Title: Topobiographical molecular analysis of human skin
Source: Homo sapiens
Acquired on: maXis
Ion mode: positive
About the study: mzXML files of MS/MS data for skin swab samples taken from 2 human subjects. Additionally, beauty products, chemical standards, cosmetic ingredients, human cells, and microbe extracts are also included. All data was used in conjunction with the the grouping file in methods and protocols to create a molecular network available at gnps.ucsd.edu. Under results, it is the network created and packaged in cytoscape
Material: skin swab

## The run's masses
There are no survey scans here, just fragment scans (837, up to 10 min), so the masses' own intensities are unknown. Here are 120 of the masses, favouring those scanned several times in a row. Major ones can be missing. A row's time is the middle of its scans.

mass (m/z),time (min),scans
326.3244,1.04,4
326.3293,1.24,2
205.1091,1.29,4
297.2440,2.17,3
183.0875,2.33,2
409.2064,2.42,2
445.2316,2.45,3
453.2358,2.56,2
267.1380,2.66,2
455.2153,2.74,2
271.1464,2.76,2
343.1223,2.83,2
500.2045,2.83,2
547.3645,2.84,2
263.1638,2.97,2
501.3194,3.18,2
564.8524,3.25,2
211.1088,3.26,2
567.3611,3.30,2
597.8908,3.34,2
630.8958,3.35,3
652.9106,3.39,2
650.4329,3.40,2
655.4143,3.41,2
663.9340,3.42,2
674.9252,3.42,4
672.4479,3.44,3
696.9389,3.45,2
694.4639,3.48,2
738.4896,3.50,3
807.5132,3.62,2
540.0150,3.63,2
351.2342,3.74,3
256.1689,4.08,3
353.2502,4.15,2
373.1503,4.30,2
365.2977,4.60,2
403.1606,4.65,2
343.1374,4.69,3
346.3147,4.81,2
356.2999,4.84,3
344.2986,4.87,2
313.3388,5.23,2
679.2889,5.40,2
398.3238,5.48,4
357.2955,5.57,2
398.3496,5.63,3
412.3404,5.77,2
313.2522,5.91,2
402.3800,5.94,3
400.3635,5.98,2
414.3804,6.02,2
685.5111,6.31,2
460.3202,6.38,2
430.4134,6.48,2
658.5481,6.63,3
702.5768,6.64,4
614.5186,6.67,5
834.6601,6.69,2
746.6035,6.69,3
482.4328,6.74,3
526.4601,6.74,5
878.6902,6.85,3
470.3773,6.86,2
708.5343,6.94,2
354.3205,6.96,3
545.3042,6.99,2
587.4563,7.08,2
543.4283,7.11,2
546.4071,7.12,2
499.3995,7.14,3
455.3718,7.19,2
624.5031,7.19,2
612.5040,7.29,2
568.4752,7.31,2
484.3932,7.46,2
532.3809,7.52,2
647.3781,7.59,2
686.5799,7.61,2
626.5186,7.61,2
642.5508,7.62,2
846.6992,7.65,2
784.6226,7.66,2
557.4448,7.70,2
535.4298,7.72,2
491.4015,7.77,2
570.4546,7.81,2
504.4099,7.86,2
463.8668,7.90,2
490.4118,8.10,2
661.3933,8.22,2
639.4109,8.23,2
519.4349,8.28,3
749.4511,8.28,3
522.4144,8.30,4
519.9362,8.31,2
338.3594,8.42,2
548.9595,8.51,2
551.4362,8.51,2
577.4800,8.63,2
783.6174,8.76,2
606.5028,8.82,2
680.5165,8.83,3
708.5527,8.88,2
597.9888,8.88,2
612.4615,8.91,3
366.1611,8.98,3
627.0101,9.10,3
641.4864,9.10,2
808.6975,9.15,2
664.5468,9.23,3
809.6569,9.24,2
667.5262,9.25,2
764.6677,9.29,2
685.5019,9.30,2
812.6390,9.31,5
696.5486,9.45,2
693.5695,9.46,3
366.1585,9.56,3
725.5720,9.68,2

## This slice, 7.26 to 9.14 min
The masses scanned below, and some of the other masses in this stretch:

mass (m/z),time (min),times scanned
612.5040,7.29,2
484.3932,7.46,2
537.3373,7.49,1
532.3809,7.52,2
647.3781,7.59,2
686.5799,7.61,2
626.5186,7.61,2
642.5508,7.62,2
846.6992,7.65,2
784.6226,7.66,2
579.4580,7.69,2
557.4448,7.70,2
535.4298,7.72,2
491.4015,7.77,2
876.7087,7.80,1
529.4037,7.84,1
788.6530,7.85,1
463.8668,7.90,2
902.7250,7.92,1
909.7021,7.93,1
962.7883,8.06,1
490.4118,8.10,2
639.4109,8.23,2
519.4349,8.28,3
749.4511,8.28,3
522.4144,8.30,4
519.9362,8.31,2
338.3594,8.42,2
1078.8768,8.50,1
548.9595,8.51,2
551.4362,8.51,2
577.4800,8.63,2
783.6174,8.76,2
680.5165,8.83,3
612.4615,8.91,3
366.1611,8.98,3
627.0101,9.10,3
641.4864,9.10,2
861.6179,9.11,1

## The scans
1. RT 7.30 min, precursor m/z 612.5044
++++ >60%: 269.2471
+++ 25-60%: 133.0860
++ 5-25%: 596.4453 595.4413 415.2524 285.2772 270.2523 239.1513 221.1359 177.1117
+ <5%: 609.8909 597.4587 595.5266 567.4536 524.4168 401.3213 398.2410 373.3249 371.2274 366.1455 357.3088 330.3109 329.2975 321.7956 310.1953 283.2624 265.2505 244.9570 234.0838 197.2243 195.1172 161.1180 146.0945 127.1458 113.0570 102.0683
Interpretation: Ion formula probably C32H70NO9+. (p = 0.69).
Possible structures for C32H66O9 [M+NH4]+ (probability):
  CCCCCCCCCCCCCCCCOCCOCCOCCOCCOCCOCCOCCOCCO (0.44)
  something else (0.56)
Annotated peaks:
  524.4168 C27H58NO8+
  371.2274 C16H35O9+
  285.2772 C18H37O2+
  269.2471 C17H33O2+

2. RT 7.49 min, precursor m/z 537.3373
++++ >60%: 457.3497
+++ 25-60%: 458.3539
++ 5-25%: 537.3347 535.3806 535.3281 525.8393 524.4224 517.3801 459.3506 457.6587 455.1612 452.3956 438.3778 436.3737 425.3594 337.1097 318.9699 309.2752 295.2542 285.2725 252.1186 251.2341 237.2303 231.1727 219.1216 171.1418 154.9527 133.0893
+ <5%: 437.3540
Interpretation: Ion formula probably C29H49N2O5S+. (p = 0.58).
Possible structures for C29H48N2O5S [M+H]+ (probability):
  CCCCCCCCCCCCCCCCCCC1CC(=O)N(c2ccc(NS(C)(=O)=O)c(O)c2)C1=O (0.37)
  something else (0.63)
Annotated peaks:
  537.3347 C29H49N2O5S+ precursor
  337.1097 C17H21O5S+
  309.2752 C20H37O2+
  252.1186 C13H18NO4+
  251.2341 C17H31O+
  237.2303 C15H29N2+
  231.1727 C16H23O+
  219.1216 C10H19O5+

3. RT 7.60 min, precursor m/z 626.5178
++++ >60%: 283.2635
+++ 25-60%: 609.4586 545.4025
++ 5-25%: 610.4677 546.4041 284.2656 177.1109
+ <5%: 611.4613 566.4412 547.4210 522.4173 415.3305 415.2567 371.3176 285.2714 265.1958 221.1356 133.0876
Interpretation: Ion formula probably C33H72NO9+. (p = 0.68).
Possible structures for C33H68O9 [M+NH4]+ (probability):
  CCCCCCCCCCCCCCCCCOCCOCCOCCOCCOCCOCCOCCOCCO (0.25)
  CCCCCCCCCCCCCCCCOCCOCCOCCOCCOCCOCCOCCOCCOC (0.03)
  something else (0.72)
Annotated peaks:
  283.2635 C18H35O2+

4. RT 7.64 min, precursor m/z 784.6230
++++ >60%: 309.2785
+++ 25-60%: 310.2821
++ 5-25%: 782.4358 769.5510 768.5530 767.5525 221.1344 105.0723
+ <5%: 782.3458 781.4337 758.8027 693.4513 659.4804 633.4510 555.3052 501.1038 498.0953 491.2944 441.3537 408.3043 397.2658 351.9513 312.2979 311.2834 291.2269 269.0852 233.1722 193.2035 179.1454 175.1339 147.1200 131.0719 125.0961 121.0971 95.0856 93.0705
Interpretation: A weak lead: PA O-42:4, C45H83O7P, [M+NH4]+. (p = 0.54).
Annotated peaks:
  309.2785 C20H37O2+

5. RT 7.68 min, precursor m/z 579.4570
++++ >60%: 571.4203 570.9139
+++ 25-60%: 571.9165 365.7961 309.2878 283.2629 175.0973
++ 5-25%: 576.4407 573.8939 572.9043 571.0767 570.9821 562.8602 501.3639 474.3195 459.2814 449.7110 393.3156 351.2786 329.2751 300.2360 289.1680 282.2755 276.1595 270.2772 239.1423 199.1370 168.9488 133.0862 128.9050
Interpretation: Ion formula probably C30H63N2O8+. This ion alone may not settle the call.

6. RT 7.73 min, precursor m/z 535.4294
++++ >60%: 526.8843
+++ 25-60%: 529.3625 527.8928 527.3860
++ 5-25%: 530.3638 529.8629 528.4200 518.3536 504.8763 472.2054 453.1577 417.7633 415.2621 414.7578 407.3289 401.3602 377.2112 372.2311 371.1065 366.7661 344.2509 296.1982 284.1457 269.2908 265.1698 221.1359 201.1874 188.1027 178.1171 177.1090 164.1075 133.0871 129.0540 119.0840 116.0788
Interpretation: Ion formula probably C28H59N2O7+. This ion alone may not settle the call.

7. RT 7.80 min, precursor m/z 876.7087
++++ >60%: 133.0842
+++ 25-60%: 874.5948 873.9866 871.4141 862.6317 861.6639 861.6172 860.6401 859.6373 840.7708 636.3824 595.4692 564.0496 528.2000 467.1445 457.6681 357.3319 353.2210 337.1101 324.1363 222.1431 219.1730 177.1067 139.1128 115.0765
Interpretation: Ion formula probably C56H94NO6+.

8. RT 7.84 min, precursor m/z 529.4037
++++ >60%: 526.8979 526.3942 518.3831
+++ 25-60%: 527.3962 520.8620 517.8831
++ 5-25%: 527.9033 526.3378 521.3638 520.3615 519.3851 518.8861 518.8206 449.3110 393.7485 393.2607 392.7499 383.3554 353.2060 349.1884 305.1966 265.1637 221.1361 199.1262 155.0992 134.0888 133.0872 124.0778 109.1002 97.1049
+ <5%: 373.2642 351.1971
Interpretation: Ion formula probably C28H58NaO7+. This ion alone may not settle the call. Much of the strong signal is not assigned to this ion.

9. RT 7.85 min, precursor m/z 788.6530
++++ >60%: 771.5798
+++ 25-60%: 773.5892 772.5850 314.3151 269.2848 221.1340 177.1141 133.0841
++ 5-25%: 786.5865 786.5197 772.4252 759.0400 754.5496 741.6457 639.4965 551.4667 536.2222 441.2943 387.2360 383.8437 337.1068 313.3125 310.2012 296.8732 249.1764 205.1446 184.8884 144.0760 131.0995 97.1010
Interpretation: Ion formula probably C45H91NO7P+.

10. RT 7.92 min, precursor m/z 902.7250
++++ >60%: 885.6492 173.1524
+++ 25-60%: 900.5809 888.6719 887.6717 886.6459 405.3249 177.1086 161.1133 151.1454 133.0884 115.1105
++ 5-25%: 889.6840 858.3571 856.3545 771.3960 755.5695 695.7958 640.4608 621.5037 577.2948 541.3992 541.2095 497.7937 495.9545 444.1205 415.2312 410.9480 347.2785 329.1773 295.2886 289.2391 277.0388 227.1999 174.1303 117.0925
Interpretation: Ion formula probably C58H96NO6+.

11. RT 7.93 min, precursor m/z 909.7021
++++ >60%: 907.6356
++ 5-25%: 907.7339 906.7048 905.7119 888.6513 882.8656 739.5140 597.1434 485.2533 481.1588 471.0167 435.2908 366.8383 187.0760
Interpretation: Ion formula probably C58H94NaO6+. This ion alone may not settle the call.

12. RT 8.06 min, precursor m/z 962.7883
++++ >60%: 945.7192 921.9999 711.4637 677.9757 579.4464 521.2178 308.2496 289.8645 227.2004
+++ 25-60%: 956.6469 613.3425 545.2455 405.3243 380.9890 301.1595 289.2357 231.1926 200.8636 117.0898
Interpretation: Ion formula probably C54H108NO12+. This ion alone may not settle the call.

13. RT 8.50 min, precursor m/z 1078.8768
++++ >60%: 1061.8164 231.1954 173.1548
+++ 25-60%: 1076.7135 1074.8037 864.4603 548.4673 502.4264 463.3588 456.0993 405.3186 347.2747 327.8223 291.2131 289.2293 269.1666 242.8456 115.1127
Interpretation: Ion formula probably C71H116NO6+. A better scan would help confirm this.

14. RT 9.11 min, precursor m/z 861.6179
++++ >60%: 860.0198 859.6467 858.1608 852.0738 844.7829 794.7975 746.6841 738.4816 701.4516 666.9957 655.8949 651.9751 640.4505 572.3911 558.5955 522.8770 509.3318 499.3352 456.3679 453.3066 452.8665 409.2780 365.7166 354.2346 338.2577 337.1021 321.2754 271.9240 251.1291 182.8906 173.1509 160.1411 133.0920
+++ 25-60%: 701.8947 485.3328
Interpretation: Ion formula probably C54H85O8+. This ion alone may not settle the call.

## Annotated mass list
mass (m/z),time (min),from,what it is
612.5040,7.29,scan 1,"tentatively C32H70NO9+, in a PEG-type series, so probably a contaminant"
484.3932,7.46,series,"likely a PEG-type polymer or detergent, one of a series 44.026 Da apart in neutral mass"
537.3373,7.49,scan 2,tentatively C29H49N2O5S+
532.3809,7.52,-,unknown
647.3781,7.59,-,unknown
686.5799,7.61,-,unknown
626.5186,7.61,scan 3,tentatively C33H72NO9+
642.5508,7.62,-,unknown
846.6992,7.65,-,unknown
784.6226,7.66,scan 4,"tentatively PA O-42:4, C45H83O7P [M+NH4]+"
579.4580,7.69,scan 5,tentatively C30H63N2O8+
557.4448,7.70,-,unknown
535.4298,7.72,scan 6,tentatively C28H59N2O7+
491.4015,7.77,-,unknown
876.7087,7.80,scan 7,tentatively C56H94NO6+
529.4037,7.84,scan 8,tentatively C28H58NaO7+ (the spectrum may be mixed)
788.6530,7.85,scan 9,tentatively C45H91NO7P+
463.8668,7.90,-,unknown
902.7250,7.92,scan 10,tentatively C58H96NO6+
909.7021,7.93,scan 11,tentatively C58H94NaO6+
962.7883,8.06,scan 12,tentatively C54H108NO12+
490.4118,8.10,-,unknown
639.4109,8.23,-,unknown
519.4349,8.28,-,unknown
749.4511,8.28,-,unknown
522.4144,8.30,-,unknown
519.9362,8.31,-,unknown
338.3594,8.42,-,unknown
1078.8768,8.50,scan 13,tentatively C71H116NO6+
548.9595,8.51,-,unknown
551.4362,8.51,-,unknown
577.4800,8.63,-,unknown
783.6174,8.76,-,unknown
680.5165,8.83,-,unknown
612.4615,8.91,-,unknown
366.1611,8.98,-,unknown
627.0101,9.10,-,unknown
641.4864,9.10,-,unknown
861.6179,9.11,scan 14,tentatively C54H85O8+